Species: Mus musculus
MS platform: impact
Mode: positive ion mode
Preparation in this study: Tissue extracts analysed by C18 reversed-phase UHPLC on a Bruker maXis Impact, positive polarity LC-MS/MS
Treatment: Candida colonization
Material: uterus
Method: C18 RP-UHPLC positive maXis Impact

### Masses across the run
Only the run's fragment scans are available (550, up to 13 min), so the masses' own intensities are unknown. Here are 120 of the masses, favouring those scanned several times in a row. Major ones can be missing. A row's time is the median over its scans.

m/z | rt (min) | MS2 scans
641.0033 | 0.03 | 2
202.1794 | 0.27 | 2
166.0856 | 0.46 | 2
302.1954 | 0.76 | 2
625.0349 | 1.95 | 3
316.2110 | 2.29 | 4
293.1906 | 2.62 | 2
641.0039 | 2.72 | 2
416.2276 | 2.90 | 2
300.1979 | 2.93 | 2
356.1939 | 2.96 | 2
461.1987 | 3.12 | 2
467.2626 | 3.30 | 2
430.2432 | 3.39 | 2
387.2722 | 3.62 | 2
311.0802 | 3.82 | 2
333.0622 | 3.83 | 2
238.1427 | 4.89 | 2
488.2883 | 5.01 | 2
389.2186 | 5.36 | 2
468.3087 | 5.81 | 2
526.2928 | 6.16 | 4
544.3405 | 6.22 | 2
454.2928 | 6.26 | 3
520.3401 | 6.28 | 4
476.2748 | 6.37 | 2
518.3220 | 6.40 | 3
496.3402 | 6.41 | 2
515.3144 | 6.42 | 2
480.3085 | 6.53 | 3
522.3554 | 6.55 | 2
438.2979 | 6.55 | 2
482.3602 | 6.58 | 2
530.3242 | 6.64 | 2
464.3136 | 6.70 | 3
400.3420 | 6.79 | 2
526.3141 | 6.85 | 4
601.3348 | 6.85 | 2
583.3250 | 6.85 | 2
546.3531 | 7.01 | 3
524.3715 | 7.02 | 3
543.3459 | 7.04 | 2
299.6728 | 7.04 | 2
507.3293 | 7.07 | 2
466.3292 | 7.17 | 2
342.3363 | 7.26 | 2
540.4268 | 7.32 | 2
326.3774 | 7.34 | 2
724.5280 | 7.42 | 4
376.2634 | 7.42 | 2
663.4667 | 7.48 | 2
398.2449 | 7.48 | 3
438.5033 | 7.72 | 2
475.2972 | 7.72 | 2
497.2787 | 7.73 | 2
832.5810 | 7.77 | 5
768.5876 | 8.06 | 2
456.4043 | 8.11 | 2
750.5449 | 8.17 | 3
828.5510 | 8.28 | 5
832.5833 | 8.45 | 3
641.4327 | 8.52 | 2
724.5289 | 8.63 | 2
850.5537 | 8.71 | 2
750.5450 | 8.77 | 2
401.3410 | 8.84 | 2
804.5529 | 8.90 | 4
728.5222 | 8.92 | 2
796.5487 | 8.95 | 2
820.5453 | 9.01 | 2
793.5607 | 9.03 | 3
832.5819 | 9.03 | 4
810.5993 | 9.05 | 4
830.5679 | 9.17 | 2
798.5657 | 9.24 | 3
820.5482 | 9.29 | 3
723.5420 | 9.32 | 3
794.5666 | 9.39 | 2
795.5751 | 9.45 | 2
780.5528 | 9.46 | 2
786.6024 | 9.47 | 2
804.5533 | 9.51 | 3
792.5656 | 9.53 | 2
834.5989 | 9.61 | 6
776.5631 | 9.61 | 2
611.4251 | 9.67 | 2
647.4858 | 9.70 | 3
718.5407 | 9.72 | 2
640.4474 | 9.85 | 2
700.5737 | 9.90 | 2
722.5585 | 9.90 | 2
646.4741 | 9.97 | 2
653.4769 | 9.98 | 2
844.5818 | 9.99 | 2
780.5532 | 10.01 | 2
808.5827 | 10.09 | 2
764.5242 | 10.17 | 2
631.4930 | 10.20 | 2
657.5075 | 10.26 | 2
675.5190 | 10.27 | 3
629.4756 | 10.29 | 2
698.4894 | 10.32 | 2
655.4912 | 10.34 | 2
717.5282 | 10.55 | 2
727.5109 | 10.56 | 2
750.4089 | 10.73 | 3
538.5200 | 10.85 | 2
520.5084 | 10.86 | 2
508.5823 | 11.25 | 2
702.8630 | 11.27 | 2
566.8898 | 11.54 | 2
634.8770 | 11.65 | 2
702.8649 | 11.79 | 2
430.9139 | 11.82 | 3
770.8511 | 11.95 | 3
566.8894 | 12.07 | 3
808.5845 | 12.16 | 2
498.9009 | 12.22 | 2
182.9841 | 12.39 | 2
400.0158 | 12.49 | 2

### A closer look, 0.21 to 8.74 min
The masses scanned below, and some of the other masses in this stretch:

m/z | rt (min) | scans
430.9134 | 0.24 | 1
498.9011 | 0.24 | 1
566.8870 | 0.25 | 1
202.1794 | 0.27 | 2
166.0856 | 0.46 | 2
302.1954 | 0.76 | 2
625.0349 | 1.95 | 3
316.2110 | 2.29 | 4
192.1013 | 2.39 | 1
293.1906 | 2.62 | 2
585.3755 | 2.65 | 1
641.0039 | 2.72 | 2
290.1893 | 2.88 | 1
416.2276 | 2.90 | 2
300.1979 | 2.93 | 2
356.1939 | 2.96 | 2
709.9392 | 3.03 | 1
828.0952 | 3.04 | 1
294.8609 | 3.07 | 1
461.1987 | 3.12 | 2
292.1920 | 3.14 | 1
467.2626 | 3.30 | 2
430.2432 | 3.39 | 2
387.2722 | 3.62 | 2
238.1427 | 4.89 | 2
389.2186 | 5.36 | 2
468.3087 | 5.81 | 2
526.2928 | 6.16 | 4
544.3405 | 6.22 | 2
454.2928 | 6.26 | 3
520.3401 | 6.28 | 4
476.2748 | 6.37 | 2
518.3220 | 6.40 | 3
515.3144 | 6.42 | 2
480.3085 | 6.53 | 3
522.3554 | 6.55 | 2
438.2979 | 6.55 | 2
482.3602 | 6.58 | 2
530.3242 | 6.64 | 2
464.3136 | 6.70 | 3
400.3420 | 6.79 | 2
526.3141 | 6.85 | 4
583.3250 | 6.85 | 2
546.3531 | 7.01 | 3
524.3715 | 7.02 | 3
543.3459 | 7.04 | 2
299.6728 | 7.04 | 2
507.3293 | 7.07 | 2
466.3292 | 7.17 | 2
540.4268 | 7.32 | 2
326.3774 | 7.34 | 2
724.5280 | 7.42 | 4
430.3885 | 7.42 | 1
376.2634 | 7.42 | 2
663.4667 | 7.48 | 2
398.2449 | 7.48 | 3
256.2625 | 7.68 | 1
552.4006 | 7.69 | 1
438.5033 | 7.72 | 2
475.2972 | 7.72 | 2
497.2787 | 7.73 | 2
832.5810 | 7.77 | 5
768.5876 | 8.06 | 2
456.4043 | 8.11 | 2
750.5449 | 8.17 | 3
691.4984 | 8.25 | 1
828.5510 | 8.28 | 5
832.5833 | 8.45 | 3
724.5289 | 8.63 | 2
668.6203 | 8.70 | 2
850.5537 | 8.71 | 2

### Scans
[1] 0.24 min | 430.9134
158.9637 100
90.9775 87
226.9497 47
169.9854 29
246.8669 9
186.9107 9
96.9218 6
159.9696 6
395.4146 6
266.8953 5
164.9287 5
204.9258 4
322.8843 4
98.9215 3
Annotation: Likely salt cluster ion.

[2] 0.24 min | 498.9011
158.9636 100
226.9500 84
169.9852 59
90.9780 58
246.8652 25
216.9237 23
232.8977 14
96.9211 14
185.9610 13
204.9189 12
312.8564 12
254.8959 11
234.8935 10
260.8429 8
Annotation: Likely salt cluster ion. This scan alone may not settle the call.

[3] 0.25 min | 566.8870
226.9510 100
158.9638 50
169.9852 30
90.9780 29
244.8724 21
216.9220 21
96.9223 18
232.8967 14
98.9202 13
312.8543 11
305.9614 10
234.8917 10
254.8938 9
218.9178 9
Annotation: Likely salt cluster ion.

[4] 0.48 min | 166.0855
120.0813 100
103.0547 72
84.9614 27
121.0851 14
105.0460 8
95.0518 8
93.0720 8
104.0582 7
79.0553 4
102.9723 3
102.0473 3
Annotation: [M+H]+ of C9H11NO2, probably Phenylalanine, NC(Cc1ccccc1)C(=O)O. This scan alone may not settle the call.
Structure candidates for C9H11NO2 [M+H]+, most likely first:
Phenylalanine, NC(Cc1ccccc1)C(=O)O, p=0.76
not listed, p=0.24
Peaks:
m/z 103.0547 C8H7+
m/z 120.0813 C8H10N+ phenylalanine immonium

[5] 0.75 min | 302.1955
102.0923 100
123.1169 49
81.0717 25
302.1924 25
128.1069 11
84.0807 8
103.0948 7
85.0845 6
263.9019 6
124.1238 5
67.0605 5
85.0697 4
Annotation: Likely formula C15H27NO5 ([M+H]+, ion C15H28NO5+). This scan alone may not settle the call.
Peaks:
m/z 84.0807 C5H10N+
m/z 102.0923 C5H12NO+
m/z 123.1169 C9H15+
m/z 128.1069 C7H14NO+

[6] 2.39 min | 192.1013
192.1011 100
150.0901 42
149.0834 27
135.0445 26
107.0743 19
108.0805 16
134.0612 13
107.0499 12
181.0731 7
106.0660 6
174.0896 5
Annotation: The ion is C11H14NO2+. Class: Pyridines and derivatives.
Peaks:
m/z 106.0660 C7H8N+
m/z 107.0499 C7H7O+
m/z 108.0805 C7H10N+
m/z 135.0445 C8H7O2+
m/z 149.0834 C9H11NO+•
m/z 192.1011 C11H14NO2+ (precursor)

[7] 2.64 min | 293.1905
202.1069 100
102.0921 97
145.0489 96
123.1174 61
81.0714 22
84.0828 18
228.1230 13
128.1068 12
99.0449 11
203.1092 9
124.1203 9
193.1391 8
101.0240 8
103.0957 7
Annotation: Small ions: 123.1174 C9H15+, 102.0921 C5H12NO+.

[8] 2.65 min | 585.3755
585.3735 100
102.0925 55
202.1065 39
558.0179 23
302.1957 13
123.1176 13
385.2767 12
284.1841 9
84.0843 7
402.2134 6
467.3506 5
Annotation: Likely formula C30H52N2O9 ([M+H]+, ion C30H53N2O9+).

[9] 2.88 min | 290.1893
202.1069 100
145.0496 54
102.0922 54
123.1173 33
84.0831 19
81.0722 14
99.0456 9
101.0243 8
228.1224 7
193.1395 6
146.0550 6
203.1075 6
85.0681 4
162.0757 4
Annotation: Small ions: 123.1173 C9H15+, 102.0922 C5H12NO+.

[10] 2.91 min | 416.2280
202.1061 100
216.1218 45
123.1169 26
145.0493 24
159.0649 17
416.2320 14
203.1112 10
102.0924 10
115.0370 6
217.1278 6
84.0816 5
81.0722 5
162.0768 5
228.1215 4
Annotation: Likely formula C20H33NO8 ([M+H]+, ion C20H34NO8+). This scan alone may not settle the call.
Structure candidates for C20H33NO8 [M+H]+, most likely first:
COC(=O)CCC(=O)OCCN1C(C)(C)CC(OC(=O)CCC(=O)O)CC1(C)C (in silico), p=0.16
not listed, p=0.84
Peaks:
m/z 84.0816 C5H10N+
m/z 123.1169 C9H15+
m/z 145.0493 C6H9O4+
m/z 159.0649 C7H11O4+
m/z 162.0768 C6H12NO4+
m/z 216.1218 C10H18NO4+
m/z 416.2320 C20H34NO8+ (precursor)

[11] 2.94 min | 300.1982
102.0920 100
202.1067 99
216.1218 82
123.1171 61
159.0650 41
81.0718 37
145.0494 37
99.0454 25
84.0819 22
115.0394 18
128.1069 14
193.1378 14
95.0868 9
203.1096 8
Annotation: Probably not a sample metabolite as such: magnesium adduct ion, MgC12H31NO4Na+.

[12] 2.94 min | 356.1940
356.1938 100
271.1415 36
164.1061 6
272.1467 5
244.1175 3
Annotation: Likely formula C18H27N3O3 ([M+Na]+, ion C18H27N3NaO3+). This ion alone may not settle the call.
Peaks:
m/z 164.1061 C10H14NO+
m/z 271.1415 C14H20N2NaO2+
m/z 356.1938 C18H27N3NaO3+ (precursor)

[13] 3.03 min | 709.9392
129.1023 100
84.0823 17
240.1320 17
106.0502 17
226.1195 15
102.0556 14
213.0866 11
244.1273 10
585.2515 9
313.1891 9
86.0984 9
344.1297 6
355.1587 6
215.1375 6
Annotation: Small ions: 106.0502 C3H8NO3+, 102.0556 C4H8NO2+.

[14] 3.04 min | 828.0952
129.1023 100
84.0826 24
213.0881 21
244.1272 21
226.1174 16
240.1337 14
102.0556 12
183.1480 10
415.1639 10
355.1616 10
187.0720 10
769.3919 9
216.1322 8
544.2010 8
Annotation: Small ions: 102.0556 C4H8NO2+.

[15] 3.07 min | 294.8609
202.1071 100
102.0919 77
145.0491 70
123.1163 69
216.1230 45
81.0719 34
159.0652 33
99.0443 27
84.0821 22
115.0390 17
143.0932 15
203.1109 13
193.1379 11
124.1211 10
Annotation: Not annotated.

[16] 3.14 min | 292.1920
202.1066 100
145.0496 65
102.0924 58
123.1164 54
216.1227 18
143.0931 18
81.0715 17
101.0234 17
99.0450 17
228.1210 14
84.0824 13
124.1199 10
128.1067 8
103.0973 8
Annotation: Small ions: 123.1164 C9H15+, 101.0234 C4H5O3+, 99.0450 C5H7O2+.

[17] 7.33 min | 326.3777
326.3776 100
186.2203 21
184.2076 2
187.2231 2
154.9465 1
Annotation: The ion is C22H48N+. This scan alone may not settle the call.

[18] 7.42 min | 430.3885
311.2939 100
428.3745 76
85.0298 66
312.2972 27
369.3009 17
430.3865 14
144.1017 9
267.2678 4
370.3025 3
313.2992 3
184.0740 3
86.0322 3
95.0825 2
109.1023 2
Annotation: Best ion formula, uncertain: C25H52NO4+.

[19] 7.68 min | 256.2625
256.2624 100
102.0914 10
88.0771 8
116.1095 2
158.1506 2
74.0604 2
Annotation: Likely formula C16H33NO ([M+H]+, ion C16H34NO+).

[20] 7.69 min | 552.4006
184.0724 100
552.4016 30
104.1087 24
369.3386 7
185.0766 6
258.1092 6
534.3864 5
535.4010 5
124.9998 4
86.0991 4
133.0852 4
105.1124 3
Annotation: Likely formula C28H58NO7P ([M+H]+, ion C28H59NO7P+). Class: Glycerophospholipids.
Peaks:
m/z 258.1092 C8H21NO6P+
m/z 552.4016 C28H59NO7P+ (precursor)

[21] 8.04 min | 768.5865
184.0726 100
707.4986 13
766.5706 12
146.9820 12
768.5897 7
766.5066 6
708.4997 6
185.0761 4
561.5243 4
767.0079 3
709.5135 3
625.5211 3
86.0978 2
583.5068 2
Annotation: Probably PC O-36:4, C44H82NO7P, as [M+H]+. This scan alone may not settle the call.

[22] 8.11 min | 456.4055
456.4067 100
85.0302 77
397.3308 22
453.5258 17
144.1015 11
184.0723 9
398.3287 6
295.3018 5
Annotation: The ion is C27H54NO4+. This scan alone may not settle the call.

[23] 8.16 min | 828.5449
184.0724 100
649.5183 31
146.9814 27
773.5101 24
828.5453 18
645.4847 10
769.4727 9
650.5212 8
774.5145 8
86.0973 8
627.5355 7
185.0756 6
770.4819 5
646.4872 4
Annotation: Best ion formula, uncertain: C46H80NNaO8P+.
Peaks:
m/z 86.0973 C5H12N+
m/z 146.9814 C2H5NaO4P+
m/z 828.5453 C46H80NNaO8P+ (precursor)

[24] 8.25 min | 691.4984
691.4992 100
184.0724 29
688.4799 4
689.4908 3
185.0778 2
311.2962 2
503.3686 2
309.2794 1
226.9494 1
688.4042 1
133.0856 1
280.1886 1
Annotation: Formula candidates: C36H72N2O8P+, score 0.08.

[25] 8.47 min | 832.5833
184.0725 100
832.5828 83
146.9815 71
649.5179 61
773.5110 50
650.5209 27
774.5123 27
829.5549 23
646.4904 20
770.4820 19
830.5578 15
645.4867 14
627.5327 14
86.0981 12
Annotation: Best ion formula, uncertain: C46H84NNaO8P+. Class: Glycerophospholipids.
Peaks:
m/z 146.9815 C2H5NaO4P+
m/z 773.5110 C43H75NaO8P+
m/z 832.5828 C46H84NNaO8P+ (precursor)

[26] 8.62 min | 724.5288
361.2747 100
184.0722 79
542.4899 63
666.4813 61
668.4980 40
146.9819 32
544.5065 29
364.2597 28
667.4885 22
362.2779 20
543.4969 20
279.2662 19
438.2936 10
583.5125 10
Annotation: The ion is C41H75NO7P+.

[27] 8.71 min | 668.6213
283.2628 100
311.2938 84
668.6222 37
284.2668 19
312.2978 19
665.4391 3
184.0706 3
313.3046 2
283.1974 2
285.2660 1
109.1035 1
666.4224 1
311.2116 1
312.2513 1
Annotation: Formula candidates: C41H82NO5+, score 0.39.

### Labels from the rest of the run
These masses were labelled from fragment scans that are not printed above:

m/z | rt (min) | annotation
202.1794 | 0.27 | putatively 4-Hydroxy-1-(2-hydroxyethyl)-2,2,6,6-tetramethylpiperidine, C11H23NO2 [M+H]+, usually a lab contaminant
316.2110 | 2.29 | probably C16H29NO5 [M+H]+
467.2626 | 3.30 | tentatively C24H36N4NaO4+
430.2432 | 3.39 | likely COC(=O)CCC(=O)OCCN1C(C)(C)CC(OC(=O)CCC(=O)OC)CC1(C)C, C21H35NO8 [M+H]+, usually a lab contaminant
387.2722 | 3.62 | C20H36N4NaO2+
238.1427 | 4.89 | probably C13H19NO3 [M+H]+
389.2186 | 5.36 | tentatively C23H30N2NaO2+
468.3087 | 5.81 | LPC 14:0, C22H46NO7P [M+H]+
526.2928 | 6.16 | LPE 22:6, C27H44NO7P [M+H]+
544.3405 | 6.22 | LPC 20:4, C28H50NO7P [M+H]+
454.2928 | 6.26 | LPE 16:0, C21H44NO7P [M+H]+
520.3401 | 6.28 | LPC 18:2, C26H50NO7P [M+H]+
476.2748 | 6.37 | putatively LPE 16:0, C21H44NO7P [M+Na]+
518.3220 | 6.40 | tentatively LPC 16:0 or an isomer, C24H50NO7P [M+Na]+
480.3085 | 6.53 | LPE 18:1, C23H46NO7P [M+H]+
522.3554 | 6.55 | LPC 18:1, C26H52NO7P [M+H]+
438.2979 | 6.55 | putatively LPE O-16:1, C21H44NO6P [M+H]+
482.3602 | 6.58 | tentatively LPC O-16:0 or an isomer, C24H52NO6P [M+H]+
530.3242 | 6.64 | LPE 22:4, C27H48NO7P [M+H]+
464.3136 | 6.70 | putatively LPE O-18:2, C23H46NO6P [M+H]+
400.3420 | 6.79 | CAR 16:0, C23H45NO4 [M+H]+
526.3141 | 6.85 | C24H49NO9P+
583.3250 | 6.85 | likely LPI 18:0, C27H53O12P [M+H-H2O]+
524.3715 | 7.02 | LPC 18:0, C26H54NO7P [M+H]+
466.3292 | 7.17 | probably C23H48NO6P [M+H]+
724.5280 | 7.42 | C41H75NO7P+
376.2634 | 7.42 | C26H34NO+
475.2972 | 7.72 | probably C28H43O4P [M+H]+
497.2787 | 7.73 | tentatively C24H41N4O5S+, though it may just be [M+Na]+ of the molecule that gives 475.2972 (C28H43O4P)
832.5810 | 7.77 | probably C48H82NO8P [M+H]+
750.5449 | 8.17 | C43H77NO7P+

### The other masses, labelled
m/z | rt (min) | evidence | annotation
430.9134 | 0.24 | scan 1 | probably a salt cluster ion
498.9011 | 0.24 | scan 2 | probably a salt cluster ion
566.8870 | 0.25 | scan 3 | probably a salt cluster ion
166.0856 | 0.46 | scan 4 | likely Phenylalanine, C9H11NO2 [M+H]+
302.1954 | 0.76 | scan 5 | probably C15H27NO5 [M+H]+
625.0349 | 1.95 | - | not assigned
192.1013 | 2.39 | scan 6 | C11H14NO2+
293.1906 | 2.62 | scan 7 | not assigned
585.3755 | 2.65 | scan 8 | probably C30H52N2O9 [M+H]+
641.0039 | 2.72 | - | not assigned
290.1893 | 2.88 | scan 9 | not assigned
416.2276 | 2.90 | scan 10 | probably C20H33NO8 [M+H]+
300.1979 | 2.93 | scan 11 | probably a magnesium adduct ion
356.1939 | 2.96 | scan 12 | probably C18H27N3O3 [M+Na]+
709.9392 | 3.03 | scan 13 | not assigned
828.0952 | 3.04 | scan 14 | not assigned
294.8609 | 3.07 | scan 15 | not assigned
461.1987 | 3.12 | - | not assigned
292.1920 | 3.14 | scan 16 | not assigned
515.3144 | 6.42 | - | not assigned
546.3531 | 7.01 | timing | probably [M+Na]+ of the molecule that gives 524.3715 (LPC 18:0)
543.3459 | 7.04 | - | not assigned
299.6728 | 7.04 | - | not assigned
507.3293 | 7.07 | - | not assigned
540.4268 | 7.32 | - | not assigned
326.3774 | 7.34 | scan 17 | probably C22H48N+
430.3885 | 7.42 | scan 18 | tentatively C25H52NO4+
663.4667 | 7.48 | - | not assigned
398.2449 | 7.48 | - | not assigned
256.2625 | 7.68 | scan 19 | probably C16H33NO [M+H]+
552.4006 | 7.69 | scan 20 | probably C28H58NO7P [M+H]+
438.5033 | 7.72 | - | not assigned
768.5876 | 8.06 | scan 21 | likely PC O-36:4, C44H82NO7P [M+H]+
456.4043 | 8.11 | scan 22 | probably C27H54NO4+
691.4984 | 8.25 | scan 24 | not assigned
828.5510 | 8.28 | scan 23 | tentatively C46H80NNaO8P+
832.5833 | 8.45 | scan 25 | tentatively C46H84NNaO8P+
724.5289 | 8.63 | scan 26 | probably C41H75NO7P+
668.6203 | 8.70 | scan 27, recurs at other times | not assigned (perhaps background, or a peak's tail)
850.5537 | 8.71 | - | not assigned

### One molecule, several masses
- At 7.02 min, 2 masses probably come from one molecule, LPC 18:0 (C26H54NO7P): 524.3715 [M+H]+ and 546.3531 [M+Na]+.